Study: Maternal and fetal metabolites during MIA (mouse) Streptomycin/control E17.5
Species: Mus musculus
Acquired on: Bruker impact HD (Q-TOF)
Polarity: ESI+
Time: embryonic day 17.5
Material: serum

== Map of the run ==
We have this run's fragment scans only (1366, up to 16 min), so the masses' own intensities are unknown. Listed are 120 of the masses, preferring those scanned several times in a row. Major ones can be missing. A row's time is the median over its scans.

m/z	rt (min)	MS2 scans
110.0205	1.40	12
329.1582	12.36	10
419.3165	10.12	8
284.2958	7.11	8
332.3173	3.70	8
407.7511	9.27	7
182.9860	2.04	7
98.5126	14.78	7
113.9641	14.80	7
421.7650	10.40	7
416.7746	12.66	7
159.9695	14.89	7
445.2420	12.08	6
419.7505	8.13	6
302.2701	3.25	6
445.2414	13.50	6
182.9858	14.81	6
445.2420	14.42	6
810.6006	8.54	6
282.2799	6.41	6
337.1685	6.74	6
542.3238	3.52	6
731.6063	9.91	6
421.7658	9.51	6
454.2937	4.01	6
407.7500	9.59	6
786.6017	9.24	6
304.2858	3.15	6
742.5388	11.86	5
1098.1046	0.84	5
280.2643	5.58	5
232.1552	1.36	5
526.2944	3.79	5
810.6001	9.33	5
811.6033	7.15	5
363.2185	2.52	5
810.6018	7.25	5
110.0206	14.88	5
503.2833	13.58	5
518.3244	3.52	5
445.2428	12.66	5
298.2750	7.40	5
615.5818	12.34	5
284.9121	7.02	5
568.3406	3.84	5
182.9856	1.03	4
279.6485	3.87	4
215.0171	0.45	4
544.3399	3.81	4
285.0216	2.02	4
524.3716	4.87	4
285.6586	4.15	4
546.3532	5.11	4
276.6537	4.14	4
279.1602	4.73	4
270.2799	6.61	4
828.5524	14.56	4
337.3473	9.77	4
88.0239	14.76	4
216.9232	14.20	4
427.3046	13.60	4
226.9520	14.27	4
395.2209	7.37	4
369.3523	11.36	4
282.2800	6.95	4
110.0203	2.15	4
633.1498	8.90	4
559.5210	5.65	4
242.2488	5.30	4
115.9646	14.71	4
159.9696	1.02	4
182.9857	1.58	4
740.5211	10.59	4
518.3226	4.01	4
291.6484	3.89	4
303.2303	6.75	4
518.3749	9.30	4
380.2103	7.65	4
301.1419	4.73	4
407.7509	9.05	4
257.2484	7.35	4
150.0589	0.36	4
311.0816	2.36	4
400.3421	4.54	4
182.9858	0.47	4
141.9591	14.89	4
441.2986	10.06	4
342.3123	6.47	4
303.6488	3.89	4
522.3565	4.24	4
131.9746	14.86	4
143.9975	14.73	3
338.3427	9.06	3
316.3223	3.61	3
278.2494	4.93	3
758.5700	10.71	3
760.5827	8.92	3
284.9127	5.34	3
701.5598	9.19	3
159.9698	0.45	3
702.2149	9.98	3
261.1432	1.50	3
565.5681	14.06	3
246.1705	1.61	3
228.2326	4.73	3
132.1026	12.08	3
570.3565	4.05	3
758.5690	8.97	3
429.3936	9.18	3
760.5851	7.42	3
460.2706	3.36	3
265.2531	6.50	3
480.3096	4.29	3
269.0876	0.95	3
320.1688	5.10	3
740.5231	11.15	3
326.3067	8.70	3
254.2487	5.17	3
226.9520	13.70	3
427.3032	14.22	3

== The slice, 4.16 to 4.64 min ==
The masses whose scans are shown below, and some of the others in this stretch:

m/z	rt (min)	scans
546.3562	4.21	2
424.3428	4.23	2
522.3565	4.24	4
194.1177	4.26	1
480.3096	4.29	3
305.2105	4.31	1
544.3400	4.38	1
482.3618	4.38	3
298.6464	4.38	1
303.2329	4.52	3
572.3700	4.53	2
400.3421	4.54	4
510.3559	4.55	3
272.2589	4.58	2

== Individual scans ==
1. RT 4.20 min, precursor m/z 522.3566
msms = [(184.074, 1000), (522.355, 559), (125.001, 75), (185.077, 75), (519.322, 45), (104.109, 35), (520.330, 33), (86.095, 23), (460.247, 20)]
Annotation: Ion formula C26H53NO7P+; adduct and structure open. (p = 0.98). Class: Glycerophospholipids. A better scan would help confirm this.
Fragment ions:
  m/z 125.001 C2H6O4P+
  m/z 184.074 C5H15NO4P+
  m/z 522.355 precursor

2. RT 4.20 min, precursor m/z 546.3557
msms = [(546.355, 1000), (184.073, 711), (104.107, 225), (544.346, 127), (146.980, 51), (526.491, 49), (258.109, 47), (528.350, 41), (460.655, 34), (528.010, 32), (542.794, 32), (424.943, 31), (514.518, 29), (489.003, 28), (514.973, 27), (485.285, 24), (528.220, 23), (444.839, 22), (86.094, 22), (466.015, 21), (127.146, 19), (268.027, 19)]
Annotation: C28H53NO7P+; most likely C28H52NO7P as [M+H]+. No structure assigned. (p = 0.89). Class: Glycerophospholipids.
Fragment ions:
  m/z 104.107 C5H14NO+
  m/z 184.073 C5H15NO4P+
  m/z 258.109 C8H21NO6P+
  m/z 528.350 C28H51NO6P+ loss of H2O
  m/z 546.355 precursor

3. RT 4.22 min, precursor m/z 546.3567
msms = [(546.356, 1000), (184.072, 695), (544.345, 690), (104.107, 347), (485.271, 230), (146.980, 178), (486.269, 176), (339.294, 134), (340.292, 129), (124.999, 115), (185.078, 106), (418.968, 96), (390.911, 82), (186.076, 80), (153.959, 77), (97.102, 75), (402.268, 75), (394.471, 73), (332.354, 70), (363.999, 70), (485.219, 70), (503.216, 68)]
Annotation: Tentative composition C28H53NO7P+.

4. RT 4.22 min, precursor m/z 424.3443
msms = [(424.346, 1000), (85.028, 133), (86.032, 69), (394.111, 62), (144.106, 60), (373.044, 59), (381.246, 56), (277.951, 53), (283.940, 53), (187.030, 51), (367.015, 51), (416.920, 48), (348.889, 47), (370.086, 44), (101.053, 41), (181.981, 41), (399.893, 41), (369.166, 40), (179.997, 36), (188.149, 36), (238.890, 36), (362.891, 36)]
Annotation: Tentative composition C25H46NO4+. A better scan would help confirm this.

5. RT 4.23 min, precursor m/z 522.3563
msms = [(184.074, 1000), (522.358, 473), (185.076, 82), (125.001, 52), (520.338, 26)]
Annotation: Ion formula C26H53NO7P+; adduct and structure open. (p = 1.00). Class: Glycerophospholipids.
Fragment ions:
  m/z 125.001 C2H6O4P+
  m/z 184.074 C5H15NO4P+
  m/z 522.358 precursor

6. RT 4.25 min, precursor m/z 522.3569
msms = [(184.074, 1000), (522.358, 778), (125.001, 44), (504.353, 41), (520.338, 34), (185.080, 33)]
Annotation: Ion formula C26H53NO7P+; adduct and structure open. (p = 1.00).
Fragment ions:
  m/z 125.001 C2H6O4P+
  m/z 184.074 C5H15NO4P+
  m/z 522.358 precursor

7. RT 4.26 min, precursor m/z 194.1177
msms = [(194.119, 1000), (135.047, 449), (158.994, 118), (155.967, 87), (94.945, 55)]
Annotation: Tentative composition C11H16NO2+.

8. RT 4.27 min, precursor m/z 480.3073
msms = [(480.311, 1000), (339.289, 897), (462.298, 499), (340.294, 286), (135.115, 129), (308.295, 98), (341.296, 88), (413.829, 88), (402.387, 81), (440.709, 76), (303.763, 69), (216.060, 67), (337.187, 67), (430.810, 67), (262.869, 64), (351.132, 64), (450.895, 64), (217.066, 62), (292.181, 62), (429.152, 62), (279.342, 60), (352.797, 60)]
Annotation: [M+H]+ of LPE 18:1, C23H46NO7P (rule-based lipid annotation).
Fragment ions:
  m/z 308.295 C20H38NO+
  m/z 339.289 C21H39O3+
  m/z 462.298 C23H45NO6P+ loss of H2O
  m/z 480.311 precursor

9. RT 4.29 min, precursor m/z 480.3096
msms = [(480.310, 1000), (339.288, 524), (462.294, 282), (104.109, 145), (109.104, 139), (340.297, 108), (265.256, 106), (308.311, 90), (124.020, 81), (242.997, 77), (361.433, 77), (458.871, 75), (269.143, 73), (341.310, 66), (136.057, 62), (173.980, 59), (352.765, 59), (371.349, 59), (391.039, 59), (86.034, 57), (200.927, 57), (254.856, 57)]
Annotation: lysophosphatidylethanolamine; LPE 18:1; C23H46NO7P; [M+H]+.
Fragment ions:
  m/z 173.980 CH5NO7P+
  m/z 339.288 C21H39O3+
  m/z 480.310 precursor

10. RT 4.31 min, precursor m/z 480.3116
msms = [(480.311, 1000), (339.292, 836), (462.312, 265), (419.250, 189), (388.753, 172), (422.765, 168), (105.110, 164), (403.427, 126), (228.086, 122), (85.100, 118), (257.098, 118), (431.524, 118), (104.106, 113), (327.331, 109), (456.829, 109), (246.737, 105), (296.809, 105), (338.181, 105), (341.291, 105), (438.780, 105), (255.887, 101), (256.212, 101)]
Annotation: lysophosphatidylethanolamine; LPE 18:1; C23H46NO7P; [M+H]+.
Fragment ions:
  m/z 85.100 C6H13+
  m/z 339.292 C21H39O3+
  m/z 480.311 precursor

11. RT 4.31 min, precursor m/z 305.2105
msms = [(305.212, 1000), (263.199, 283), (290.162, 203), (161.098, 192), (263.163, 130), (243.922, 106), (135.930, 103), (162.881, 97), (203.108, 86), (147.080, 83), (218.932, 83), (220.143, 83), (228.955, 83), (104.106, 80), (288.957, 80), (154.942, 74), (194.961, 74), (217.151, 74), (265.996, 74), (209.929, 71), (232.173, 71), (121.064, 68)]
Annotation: Tentative composition C19H29O3+.

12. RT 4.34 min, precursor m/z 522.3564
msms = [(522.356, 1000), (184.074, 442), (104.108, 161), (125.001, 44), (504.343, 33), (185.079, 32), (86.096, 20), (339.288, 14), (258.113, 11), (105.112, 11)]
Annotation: Fragments are those of a lysophosphatidylcholine. Mass fits LPC 18:1, C26H52NO7P, as [M+H]+.
Fragment ions:
  m/z 86.096 C5H12N+
  m/z 104.108 C5H14NO+
  m/z 125.001 C2H6O4P+
  m/z 184.074 C5H15NO4P+
  m/z 504.343 C26H51NO6P+ loss of H2O
  m/z 522.356 precursor

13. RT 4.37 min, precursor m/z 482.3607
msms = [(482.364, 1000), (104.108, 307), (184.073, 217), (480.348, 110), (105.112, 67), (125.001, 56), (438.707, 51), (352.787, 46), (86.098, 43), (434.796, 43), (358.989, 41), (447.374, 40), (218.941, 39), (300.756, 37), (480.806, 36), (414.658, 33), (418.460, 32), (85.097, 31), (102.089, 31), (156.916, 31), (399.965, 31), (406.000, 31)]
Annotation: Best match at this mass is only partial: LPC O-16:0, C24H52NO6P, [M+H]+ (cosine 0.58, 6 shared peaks). Ranked ion formulas (unconfirmed): C24H53NO6P+, score 0.14.

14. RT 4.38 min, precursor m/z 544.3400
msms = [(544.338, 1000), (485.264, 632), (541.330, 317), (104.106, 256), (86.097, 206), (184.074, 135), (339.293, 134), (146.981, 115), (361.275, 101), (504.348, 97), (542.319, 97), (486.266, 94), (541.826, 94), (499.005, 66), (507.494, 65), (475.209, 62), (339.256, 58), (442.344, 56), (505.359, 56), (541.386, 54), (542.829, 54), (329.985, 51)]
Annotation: C26H52NNaO7P+; most likely C26H52NO7P as [M+Na]+. No structure assigned. (p = 0.74).
Fragment ions:
  m/z 86.097 C5H12N+
  m/z 104.106 C5H14NO+
  m/z 146.981 C2H5NaO4P+
  m/z 339.256 C20H35O4+
  m/z 485.264 C23H43NaO7P+ loss of C3H9N
  m/z 504.348 C26H51NO6P+ loss of HNaO
  m/z 544.338 precursor

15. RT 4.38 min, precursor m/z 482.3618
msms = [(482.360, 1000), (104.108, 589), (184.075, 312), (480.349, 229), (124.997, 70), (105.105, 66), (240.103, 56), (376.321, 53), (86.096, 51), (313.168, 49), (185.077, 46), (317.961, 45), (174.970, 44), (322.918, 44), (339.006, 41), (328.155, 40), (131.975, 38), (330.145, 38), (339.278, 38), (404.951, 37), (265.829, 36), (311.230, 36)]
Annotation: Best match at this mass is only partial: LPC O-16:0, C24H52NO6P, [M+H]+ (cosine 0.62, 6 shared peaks). Ranked ion formulas (unconfirmed): C31H48NO3+, score 0.40.

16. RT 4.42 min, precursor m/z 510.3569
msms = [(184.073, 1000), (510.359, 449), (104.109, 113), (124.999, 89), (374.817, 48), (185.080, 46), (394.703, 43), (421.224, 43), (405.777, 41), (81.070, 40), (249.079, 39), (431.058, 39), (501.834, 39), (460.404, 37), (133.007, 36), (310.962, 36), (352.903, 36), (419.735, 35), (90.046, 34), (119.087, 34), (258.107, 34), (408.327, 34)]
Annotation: C25H53NO7P+; most likely C25H52NO7P as [M+H]+. No structure assigned. (p = 0.83). Class: Glycerophospholipids.
Fragment ions:
  m/z 124.999 C2H6O4P+
  m/z 184.073 C5H15NO4P+
  m/z 185.080 C9H13O4+
  m/z 510.359 precursor

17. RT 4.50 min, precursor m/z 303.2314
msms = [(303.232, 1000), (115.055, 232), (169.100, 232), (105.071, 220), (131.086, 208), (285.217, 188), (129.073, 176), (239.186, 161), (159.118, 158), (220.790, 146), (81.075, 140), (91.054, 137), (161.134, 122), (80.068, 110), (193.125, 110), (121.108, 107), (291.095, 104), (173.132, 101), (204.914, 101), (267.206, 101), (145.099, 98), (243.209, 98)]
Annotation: Ion formula C20H31O2+; adduct and structure open.

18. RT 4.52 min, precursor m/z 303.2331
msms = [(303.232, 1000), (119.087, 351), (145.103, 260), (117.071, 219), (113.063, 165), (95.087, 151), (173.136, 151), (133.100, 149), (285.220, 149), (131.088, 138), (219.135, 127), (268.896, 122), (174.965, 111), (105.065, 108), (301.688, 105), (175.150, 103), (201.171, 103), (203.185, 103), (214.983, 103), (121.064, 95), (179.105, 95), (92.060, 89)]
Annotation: Ion formula C20H31O2+; adduct and structure open. A better scan would help confirm this.

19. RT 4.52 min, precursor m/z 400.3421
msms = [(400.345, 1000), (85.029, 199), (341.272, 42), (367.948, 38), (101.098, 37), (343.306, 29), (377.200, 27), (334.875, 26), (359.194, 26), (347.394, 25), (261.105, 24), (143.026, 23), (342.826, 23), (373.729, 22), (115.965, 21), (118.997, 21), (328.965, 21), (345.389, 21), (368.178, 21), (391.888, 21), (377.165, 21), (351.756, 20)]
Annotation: Tentative composition C23H46NO4+.

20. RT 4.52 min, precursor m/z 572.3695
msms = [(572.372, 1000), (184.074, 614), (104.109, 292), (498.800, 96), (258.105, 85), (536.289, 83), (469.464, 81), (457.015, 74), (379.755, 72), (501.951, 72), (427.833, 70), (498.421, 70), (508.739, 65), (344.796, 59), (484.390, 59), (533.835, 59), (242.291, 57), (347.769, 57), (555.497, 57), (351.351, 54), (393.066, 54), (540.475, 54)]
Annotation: Tentative composition C30H55NO7P+.

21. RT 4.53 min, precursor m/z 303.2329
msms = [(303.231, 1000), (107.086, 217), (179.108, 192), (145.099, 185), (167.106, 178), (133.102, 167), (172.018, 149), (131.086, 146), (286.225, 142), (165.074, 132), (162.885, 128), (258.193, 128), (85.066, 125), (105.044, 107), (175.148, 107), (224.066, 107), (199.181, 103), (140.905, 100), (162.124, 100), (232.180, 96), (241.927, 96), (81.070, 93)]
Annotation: Ion formula C20H31O2+; adduct and structure open.

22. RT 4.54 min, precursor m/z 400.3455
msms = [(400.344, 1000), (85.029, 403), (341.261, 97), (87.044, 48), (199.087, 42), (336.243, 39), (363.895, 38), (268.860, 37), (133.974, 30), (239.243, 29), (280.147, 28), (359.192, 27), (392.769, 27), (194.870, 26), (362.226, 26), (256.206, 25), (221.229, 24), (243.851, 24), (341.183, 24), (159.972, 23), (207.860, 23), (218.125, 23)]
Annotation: Tentative composition C23H46NO4+. (p = 0.53).
Fragment ions:
  m/z 85.029 C4H5O2+
  m/z 87.044 C4H7O2+
  m/z 400.344 precursor

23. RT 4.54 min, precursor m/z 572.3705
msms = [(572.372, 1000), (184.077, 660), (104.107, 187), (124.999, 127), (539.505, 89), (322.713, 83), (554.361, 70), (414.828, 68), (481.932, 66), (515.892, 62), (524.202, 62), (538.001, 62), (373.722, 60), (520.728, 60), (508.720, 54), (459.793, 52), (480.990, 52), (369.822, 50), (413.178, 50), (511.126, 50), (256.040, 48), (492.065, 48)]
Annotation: C30H55NO7P+; most likely C30H54NO7P as [M+H]+. No structure assigned. (p = 0.76).
Fragment ions:
  m/z 104.107 C5H14NO+
  m/z 184.077 C12H10NO+
  m/z 554.361 C30H53NO6P+ loss of H2O
  m/z 572.372 precursor

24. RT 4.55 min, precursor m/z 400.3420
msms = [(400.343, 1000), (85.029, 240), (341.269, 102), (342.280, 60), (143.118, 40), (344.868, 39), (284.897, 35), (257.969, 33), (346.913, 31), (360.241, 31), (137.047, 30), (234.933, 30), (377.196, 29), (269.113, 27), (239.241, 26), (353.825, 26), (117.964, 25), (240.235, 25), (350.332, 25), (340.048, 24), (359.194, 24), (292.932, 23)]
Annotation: Ion formula C23H46NO4+; adduct and structure open.

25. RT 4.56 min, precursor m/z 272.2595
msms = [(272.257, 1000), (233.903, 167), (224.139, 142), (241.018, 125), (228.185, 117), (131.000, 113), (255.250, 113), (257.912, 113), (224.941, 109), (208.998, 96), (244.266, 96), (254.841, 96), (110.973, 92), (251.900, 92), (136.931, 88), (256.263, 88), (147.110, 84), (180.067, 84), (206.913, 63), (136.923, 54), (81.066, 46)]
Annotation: Tentative composition C16H34NO2+.

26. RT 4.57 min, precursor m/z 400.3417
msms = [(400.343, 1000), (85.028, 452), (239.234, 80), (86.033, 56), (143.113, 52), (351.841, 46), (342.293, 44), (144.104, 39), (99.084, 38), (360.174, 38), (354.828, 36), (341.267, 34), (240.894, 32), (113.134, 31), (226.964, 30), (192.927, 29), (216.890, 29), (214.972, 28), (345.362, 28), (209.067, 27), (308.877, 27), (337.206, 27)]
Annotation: Ion formula C23H46NO4+; adduct and structure open. (p = 0.98).
Fragment ions:
  m/z 85.028 C4H5O2+
  m/z 113.134 C8H17+
  m/z 341.267 C20H37O4+ loss of C3H9N
  m/z 400.343 precursor

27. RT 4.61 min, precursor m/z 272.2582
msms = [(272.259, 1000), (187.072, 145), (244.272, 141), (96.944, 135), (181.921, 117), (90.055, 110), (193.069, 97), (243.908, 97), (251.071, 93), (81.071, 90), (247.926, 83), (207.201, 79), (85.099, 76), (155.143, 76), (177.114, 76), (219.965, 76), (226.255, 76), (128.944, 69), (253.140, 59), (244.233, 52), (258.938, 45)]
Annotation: Tentative composition C16H34NO2+. A better scan would help confirm this.

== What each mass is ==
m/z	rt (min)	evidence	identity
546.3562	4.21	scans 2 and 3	probably C28H52NO7P [M+H]+
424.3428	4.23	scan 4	tentatively C25H46NO4+
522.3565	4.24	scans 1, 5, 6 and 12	LPC 18:1, C26H52NO7P [M+H]+
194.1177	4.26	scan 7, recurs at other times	tentatively C11H16NO2+ (perhaps background, or a peak's tail)
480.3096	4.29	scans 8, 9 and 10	LPE 18:1, C23H46NO7P [M+H]+
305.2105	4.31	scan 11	tentatively C19H29O3+
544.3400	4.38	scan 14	probably C26H52NO7P [M+Na]+
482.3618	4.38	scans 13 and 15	no label
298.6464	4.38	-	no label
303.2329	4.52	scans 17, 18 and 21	probably C20H31O2+
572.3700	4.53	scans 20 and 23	probably C30H54NO7P [M+H]+
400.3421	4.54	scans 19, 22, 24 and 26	tentatively C23H46NO4+
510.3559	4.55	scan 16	probably C25H52NO7P [M+H]+
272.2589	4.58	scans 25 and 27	tentatively C16H34NO2+